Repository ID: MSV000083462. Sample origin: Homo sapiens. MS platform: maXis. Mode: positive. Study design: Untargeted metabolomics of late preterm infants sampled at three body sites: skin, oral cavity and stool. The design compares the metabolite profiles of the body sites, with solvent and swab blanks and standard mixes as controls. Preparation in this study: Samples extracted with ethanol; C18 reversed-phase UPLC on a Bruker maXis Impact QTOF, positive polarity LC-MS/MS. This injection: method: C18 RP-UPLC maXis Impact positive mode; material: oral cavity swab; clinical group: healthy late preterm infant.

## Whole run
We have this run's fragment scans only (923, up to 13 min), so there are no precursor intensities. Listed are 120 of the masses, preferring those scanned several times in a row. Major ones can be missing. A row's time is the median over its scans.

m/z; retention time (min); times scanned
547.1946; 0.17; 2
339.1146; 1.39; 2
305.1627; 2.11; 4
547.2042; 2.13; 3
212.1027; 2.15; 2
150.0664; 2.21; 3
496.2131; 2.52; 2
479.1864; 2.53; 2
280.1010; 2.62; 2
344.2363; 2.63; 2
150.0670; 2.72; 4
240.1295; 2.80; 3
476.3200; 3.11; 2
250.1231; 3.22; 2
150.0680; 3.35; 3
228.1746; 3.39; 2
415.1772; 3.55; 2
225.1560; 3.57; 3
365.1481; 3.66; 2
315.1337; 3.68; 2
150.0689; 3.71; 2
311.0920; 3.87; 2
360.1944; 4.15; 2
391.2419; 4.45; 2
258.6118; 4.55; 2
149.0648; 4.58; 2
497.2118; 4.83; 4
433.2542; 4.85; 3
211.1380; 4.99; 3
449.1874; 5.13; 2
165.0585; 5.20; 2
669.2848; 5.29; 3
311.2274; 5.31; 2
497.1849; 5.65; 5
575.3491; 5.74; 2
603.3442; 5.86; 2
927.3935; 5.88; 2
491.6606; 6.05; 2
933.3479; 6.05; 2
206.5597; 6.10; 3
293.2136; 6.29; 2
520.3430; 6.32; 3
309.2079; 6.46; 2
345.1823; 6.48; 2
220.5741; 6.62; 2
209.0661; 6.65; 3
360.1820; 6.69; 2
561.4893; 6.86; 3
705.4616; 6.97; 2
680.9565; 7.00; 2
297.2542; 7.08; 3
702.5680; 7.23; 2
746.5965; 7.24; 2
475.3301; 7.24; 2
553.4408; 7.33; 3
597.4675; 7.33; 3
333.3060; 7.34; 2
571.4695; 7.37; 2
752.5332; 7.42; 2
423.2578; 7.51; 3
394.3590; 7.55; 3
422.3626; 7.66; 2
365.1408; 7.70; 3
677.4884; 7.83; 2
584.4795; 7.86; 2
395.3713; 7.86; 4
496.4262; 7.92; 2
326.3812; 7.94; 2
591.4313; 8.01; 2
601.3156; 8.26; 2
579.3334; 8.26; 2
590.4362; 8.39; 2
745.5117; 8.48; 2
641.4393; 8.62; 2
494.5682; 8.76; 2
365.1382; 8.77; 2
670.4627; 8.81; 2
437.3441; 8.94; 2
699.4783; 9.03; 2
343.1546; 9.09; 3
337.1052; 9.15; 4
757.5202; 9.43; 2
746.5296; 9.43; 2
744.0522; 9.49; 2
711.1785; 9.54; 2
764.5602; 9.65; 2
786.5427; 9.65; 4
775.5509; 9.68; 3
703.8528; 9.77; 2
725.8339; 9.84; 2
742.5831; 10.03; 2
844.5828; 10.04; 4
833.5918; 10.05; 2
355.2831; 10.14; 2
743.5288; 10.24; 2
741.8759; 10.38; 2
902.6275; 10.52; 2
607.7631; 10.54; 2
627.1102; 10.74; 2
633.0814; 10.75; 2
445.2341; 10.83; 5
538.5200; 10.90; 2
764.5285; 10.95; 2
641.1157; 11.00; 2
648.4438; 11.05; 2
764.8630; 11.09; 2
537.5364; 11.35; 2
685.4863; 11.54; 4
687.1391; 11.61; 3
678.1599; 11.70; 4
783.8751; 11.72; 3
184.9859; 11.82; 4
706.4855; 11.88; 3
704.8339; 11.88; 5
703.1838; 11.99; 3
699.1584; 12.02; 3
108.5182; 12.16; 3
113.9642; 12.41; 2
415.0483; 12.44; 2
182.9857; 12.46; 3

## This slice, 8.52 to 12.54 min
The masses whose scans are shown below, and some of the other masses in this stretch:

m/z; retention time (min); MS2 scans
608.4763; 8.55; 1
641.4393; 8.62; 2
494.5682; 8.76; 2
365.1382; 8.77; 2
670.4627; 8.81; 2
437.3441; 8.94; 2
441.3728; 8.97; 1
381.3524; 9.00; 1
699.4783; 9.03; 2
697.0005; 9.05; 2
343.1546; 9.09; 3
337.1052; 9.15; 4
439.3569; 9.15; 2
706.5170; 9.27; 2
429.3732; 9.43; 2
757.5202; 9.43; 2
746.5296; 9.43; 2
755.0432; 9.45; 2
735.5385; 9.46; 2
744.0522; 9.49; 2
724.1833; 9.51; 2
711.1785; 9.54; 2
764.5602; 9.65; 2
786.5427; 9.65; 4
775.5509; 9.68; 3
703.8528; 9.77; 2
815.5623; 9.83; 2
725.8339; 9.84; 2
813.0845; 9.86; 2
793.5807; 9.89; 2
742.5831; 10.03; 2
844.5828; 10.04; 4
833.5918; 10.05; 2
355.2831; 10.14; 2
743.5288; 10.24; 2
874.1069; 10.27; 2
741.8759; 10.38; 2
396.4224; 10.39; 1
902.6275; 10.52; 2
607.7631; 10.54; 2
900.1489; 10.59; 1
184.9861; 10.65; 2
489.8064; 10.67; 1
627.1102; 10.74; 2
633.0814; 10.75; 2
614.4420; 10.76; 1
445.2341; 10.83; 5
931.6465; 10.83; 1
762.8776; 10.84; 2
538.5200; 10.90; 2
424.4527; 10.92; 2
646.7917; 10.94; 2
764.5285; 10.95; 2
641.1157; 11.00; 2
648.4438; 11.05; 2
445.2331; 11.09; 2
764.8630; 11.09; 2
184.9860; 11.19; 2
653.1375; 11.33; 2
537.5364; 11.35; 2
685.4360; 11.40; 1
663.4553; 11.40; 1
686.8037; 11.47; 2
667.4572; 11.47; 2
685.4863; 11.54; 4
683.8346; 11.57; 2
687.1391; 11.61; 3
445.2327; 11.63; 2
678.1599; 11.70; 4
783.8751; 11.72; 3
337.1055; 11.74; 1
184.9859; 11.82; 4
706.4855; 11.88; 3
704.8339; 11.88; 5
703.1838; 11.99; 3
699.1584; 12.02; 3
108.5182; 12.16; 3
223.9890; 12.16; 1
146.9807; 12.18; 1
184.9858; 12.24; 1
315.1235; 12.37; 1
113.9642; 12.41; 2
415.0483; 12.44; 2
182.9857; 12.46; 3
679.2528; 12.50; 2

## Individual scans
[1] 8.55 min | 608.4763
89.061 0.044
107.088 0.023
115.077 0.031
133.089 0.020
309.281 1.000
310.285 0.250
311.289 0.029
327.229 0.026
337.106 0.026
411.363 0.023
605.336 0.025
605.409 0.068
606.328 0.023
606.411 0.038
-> C32H66NO9+; most likely C32H62O9 as [M+NH4]+. No structure assigned. Confidence 0.98.
Annotated peaks:
309.281 C20H37O2+
Candidates for C32H62O9 [M+NH4]+, with the chance of each:
CCCCCCCCC=CCCCCCCCC(=O)OCCOCCOCCOCCOCCOCCOCCO (in silico): 0.19
something else: 0.81

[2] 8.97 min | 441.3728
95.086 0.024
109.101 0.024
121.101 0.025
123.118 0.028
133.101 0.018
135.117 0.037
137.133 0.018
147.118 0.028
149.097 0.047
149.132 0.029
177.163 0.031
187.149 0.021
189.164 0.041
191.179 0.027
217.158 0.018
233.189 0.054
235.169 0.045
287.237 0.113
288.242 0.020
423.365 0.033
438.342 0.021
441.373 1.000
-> C30H48O2, [M+H]+: 11-oxo-alpha-amyrin or an isomer (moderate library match). CC1CCC2(C)CCC3(C)C(=CC(=O)C4C5(C)CCC(O)C(C)(C)C5CCC43C)C2C1C. Compound class: Lipids and lipid-like molecules / Prenol lipids.
Annotated peaks:
441.373 C30H49O2+ precursor
423.365 C30H47O+
287.237 C20H31O+
235.169 C15H23O2+
233.189 C16H25O+
191.179 C14H23+
189.164 C14H21+
187.149 C14H19+
177.163 C13H21+
149.132 C11H17+
149.097 C10H13O+
147.118 C11H15+
137.133 C10H17+
135.117 C10H15+
133.101 C10H13+
123.118 C9H15+
121.101 C9H13+
109.101 C8H13+
95.086 C7H11+

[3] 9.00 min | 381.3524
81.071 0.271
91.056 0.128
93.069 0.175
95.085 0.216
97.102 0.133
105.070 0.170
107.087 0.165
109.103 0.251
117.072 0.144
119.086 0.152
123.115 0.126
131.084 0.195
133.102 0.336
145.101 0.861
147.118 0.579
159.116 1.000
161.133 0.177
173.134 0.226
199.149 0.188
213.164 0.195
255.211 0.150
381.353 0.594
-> Ion formula C28H45+; adduct and structure open. Confidence 0.97. Class: Steroids and steroid derivatives.
Annotated peaks:
381.353 C28H45+ precursor
255.211 C19H27+
213.164 C16H21+
199.149 C15H19+
173.134 C13H17+
161.133 C12H17+
159.116 C12H15+
147.118 C11H15+
145.101 C11H13+
133.102 C10H13+
131.084 C10H11+
123.115 C9H15+
119.086 C9H11+
117.072 C9H9+
109.103 C8H13+
107.087 C8H11+
105.070 C8H9+
97.102 C7H13+
95.085 C7H11+
93.069 C7H9+
91.056 C7H7+
81.071 C6H9+

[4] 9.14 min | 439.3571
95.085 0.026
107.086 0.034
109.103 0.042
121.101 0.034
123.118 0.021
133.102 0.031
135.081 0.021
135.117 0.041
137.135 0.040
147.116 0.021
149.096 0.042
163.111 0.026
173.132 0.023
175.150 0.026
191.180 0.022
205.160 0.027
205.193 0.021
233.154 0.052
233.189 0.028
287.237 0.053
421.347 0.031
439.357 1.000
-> C30H47O2+; most likely C30H46O2 as [M+H]+. No structure assigned. Confidence 0.82. Class: Prenol lipids.
Annotated peaks:
439.357 C30H47O2+ precursor
421.347 C30H45O+
287.237 C20H31O+
233.189 C16H25O+
233.154 C15H21O2+
205.193 C15H25+
205.160 C14H21O+
191.180 C14H23+
175.150 C13H19+
173.132 C13H17+
163.111 C11H15O+
149.096 C10H13O+
147.116 C11H15+
135.117 C10H15+
135.081 C9H11O+
133.102 C10H13+
123.118 C9H15+
121.101 C9H13+
109.103 C8H13+
107.086 C8H11+
95.085 C7H11+
Candidates for C30H46O2 [M+H]+, with the chance of each:
Olean-12-ene-3,11-dione, CC1(C)CCC2(C)CCC3(C)C(=CC(=O)C4C5(C)CCC(=O)C(C)(C)C5CCC43C)C2C1: 0.16
CC1CCC2(C)CCC3(C)C(=CC(=O)C4C5(C)CCC(=O)C(C)(C)C5CCC43C)C2C1C: 0.10
CC1(CO)CCC2(C)CCC3(C)C(=CC(=O)C4C5(C)CC=CC(C)(C)C5CCC43C)C2C1: 0.04
something else: 0.70

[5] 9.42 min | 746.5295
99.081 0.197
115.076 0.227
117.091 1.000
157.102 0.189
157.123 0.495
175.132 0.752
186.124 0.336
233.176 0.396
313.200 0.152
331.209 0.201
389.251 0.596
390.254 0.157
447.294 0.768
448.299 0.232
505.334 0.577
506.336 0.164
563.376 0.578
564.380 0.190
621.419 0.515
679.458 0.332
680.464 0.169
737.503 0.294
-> Tentative formulas, best first: C40H77NO9P+, score 0.11. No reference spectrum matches.

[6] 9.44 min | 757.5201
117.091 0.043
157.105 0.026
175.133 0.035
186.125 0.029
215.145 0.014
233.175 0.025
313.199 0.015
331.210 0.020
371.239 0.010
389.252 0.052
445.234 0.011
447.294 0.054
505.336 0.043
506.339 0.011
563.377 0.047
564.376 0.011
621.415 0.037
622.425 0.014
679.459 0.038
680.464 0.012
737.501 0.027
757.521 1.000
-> Ion formula probably C42H75N2NaO6P+. This ion alone may not settle the call. Confidence 0.83.
Annotated peaks:
757.521 C42H75N2NaO6P+ precursor
215.145 C15H19O+
186.125 C11H17NNa+
175.133 C9H19O3+
117.091 C6H13O2+

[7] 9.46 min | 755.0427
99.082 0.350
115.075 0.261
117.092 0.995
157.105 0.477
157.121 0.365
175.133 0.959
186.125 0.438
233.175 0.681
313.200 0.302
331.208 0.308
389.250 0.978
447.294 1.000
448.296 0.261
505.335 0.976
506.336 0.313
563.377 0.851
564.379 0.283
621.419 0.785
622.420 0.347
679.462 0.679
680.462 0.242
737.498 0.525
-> No formula scored well. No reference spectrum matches.

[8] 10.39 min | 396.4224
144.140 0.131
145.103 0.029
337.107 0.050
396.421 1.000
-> Likely N-octadecyloctanamide, CCCCCCCCCCCCCCCCCCNC(=O)CCCCCCC or a close isomer (C26H53NO, [M+H]+). Confidence 0.72. Class: Fatty Acyls. A better scan would help confirm this.
Annotated peaks:
396.421 C26H54NO+ precursor
144.140 C8H18NO+

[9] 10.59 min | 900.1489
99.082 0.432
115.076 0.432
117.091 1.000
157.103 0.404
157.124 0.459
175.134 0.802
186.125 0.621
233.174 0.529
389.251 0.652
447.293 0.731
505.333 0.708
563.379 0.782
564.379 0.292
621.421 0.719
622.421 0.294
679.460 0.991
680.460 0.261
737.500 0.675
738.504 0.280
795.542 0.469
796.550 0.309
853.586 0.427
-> By mass alone: 99.082 C6H11O+. No formula scored well. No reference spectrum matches.

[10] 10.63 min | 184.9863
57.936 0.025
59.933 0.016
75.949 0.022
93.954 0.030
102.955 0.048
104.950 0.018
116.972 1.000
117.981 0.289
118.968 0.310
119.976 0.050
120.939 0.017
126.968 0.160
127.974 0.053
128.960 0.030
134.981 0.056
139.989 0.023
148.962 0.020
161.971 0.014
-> Likely inorganic or metal-containing ion. Confidence 0.80.

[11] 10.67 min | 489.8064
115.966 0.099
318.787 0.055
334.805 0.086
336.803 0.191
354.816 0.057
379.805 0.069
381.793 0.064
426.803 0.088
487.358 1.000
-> Likely inorganic or metal-containing ion. Confidence 0.80.

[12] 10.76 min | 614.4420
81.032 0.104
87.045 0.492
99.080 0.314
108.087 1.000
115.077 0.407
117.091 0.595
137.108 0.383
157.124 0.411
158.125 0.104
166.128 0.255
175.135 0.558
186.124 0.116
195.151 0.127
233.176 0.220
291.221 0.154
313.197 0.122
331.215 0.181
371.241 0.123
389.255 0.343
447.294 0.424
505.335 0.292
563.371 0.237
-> By mass alone: 137.108 C8H13N2+, 87.045 C4H7O2+. No formula scored well. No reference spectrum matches.

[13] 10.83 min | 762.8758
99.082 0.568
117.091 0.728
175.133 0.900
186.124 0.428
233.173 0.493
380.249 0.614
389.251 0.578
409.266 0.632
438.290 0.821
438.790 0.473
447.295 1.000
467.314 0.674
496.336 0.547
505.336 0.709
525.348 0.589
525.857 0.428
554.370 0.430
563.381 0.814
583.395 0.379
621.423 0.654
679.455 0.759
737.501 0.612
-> No formula scored well. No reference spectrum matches.

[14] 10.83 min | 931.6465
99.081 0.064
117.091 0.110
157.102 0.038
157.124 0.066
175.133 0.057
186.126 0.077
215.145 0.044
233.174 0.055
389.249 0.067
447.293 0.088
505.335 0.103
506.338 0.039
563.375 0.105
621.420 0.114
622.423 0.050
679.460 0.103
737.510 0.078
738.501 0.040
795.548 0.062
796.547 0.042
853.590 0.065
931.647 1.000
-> No formula scored well. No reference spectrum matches.

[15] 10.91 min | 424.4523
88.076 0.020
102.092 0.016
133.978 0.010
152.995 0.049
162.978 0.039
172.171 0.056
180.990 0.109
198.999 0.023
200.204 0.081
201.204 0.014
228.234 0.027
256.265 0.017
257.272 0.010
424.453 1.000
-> Ion formula C28H58NO+; adduct and structure open. A better scan would help confirm this.

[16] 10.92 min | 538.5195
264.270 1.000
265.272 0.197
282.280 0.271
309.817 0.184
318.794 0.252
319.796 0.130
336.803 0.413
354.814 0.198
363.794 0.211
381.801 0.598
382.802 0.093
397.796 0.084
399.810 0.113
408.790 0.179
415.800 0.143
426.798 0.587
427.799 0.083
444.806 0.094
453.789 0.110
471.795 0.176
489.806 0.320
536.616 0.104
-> Level 3: Cer 18:1;O2/16:0 | C34H67NO3 | [M+H]+.
Annotated peaks:
282.280 C18H36NO+
264.270 C18H34N+

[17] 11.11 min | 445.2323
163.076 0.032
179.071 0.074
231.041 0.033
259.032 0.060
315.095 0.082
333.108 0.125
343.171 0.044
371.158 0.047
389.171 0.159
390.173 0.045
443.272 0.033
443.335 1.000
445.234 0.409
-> Ion formula probably C20H39NaO7P+. Much of the strong signal is not assigned to this ion.

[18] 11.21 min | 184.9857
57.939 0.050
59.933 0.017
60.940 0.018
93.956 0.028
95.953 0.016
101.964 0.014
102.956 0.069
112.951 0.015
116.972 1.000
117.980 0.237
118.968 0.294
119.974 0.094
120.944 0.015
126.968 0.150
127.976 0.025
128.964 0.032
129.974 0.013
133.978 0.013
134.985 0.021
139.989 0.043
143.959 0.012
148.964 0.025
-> Likely inorganic or metal-containing ion. Confidence 0.80.

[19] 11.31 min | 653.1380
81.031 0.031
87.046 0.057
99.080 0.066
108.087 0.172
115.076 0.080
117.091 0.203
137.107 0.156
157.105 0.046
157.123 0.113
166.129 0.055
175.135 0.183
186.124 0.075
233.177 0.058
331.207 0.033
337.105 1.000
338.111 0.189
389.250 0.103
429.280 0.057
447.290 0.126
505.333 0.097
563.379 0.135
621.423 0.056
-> By mass alone: 87.046 C4H7O2+. No formula scored well. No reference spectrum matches.

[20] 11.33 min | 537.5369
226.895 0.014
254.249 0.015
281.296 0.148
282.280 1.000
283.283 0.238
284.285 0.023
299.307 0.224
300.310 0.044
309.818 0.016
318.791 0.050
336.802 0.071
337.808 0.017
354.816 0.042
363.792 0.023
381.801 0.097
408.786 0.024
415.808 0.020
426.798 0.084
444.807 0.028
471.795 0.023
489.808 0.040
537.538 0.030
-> Tentatively N-[2-(hexadecanoylamino)ethyl]hexadecanamide, CCCCCCCCCCCCCCCC(=O)NCCNC(=O)CCCCCCCCCCCCCCC or a related isomer (C34H68N2O2, [M+H]+). Confidence 0.66. Class: Fatty Acyls.
Annotated peaks:
537.538 C34H69N2O2+ precursor
299.307 C18H39N2O+
282.280 C18H36NO+
281.296 C18H37N2+

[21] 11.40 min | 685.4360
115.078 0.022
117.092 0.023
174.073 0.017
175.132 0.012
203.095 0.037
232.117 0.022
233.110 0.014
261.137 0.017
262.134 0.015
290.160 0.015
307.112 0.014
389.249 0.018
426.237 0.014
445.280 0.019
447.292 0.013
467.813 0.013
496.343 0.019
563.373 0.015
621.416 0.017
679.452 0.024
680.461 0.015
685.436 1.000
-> Ion formula probably C42H63NaO4P+. This ion alone may not settle the call.

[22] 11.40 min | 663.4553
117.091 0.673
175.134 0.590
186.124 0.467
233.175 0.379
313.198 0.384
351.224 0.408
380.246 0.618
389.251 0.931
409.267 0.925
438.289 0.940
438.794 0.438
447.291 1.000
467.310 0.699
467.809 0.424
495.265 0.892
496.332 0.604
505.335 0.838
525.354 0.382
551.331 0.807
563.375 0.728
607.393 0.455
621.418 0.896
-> Ion formula C42H64O4P+; adduct and structure open. A better scan would help confirm this.

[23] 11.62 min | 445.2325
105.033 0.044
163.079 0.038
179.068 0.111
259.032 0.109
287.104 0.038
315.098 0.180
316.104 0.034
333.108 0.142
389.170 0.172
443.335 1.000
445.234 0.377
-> Ion formula probably C20H39NaO7P+.

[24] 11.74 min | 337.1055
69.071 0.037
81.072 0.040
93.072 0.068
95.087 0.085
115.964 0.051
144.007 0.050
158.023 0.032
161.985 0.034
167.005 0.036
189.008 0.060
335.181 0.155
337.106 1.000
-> By mass alone: 95.087 C7H11+, 69.071 C5H9+. No formula scored well. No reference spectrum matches.

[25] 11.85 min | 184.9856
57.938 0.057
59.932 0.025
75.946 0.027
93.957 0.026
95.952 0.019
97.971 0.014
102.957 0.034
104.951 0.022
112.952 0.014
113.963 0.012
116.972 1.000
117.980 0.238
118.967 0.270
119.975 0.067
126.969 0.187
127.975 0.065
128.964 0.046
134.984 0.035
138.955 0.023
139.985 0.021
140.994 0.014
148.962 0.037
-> Likely inorganic or metal-containing ion. Confidence 0.80.

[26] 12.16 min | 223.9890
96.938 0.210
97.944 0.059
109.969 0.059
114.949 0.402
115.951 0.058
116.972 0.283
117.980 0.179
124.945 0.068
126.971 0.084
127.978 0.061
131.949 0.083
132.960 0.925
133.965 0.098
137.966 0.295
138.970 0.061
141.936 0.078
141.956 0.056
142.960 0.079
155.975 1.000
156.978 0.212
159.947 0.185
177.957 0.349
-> Likely inorganic or metal-containing ion. Confidence 0.80.

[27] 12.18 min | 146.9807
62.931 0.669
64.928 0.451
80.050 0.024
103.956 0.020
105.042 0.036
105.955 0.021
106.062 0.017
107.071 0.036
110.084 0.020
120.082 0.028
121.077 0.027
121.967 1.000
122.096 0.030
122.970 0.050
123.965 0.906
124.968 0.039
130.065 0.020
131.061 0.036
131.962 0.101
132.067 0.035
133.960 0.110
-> Likely inorganic or metal-containing ion. Confidence 0.80.

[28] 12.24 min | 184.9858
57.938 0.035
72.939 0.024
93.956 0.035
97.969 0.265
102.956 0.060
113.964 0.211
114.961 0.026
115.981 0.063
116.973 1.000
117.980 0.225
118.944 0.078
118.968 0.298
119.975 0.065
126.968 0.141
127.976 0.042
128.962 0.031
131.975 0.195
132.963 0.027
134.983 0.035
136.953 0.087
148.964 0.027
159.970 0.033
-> Likely inorganic or metal-containing ion. Confidence 0.80.

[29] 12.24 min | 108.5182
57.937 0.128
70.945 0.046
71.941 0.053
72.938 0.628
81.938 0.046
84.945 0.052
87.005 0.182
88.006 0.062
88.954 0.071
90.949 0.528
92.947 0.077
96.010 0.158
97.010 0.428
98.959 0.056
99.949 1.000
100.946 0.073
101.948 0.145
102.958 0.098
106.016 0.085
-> Likely inorganic or metal-containing ion. A better scan would help confirm this. Confidence 0.78.

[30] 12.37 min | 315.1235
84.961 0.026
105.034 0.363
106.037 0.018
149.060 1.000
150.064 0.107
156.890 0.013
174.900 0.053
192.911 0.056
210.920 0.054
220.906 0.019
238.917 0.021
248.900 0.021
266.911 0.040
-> [M+H]+ of C18H18O5, probably Diethylene glycol dibenzoate, O=C(OCCOCCOC(=O)c1ccccc1)c1ccccc1. A better scan would help confirm this. Confidence 0.87.
Annotated peaks:
149.060 C9H9O2+ (piece *CCOC(=O)c1ccccc1)
105.034 C7H5O+ benzoyl
Candidates for C18H18O5 [M+H]+, with the chance of each:
Diethylene glycol dibenzoate, O=C(OCCOCCOC(=O)c1ccccc1)c1ccccc1: 0.87
something else: 0.13

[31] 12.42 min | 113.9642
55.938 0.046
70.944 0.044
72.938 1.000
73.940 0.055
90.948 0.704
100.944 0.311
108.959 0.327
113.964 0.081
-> Likely inorganic or metal-containing ion. Confidence 0.80.

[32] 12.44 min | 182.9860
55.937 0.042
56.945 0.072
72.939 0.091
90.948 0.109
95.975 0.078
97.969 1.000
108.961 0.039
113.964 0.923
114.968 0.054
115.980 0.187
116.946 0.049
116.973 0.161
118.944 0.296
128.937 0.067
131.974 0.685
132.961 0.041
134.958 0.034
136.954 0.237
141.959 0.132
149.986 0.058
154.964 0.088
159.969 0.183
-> Likely inorganic or metal-containing ion. Confidence 0.80.

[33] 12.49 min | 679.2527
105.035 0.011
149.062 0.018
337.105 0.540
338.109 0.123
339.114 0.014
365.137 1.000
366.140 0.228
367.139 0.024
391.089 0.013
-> Tentative formulas, best first: C40H39O10+, score 0.16. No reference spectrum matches.

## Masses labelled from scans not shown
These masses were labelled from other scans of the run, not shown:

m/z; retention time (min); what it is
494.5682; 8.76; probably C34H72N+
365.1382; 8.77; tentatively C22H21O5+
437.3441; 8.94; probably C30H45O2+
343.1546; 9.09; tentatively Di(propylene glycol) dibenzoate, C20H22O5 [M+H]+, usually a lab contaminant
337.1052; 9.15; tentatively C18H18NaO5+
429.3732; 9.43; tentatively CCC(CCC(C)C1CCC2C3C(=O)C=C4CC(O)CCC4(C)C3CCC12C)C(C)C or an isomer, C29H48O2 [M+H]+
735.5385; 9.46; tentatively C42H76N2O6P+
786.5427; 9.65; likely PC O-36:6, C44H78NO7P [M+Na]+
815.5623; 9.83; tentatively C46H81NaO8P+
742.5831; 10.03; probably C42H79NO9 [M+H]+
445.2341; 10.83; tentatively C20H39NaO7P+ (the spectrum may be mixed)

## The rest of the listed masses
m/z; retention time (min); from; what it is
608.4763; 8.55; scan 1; probably C32H62O9 [M+NH4]+
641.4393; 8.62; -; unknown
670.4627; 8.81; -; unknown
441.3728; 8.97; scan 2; tentatively 11-oxo-alpha-amyrin or an isomer, C30H48O2 [M+H]+
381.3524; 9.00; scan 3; C28H45+
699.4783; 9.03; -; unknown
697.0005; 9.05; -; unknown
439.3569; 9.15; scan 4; probably C30H46O2 [M+H]+
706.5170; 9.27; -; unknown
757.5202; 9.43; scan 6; tentatively C42H75N2NaO6P+
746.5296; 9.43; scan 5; unknown
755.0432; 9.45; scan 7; unknown
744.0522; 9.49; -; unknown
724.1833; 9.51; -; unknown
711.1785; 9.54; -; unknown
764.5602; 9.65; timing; probably [M+H]+ of the molecule that gives 786.5427 (likely PC O-36:6)
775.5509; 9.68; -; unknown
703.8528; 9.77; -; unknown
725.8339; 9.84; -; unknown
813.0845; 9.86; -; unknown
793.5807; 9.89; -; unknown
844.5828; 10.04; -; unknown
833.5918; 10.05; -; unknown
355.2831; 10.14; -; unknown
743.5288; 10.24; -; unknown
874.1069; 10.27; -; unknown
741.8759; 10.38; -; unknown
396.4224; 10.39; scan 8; likely N-octadecyloctanamide or an isomer, C26H53NO [M+H]+
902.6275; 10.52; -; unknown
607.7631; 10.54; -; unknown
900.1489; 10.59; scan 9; unknown
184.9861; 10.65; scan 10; probably an inorganic or metal-containing ion
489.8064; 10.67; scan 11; probably an inorganic or metal-containing ion
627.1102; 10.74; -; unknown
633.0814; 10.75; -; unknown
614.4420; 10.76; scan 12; unknown
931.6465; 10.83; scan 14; unknown
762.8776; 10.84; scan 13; unknown
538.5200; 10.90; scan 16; Cer 18:1;O2/16:0, C34H67NO3 [M+H]+
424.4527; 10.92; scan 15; probably C28H58NO+
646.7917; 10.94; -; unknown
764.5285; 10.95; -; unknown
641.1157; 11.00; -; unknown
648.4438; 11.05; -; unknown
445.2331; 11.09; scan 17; tentatively C20H39NaO7P+ (the spectrum may be mixed)
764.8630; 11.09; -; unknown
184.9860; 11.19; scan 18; probably an inorganic or metal-containing ion
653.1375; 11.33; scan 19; unknown
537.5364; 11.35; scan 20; tentatively N-[2-(hexadecanoylamino)ethyl]hexadecanamide or an isomer, C34H68N2O2 [M+H]+, usually a lab contaminant
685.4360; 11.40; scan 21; tentatively C42H63NaO4P+
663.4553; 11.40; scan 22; probably C42H64O4P+
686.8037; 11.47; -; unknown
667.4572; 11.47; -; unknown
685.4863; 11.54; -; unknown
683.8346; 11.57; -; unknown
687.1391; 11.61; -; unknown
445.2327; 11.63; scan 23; tentatively C20H39NaO7P+
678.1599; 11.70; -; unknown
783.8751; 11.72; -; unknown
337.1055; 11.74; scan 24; unknown
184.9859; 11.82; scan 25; probably an inorganic or metal-containing ion
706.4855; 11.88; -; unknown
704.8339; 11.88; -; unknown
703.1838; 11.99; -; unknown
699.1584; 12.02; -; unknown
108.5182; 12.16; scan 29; probably an inorganic or metal-containing ion
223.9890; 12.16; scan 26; probably an inorganic or metal-containing ion
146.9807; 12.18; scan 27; probably an inorganic or metal-containing ion
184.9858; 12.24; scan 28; probably an inorganic or metal-containing ion
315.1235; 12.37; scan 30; likely Diethylene glycol dibenzoate, C18H18O5 [M+H]+, usually a lab contaminant
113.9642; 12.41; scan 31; probably an inorganic or metal-containing ion
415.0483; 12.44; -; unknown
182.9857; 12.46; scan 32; probably an inorganic or metal-containing ion
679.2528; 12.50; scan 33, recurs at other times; unknown (perhaps background, or a peak's tail)

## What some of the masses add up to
- At 9.65 min, 2 masses probably come from one molecule, likely PC O-36:6 (C44H78NO7P): 786.5427 [M+Na]+ and 764.5602 [M+H]+.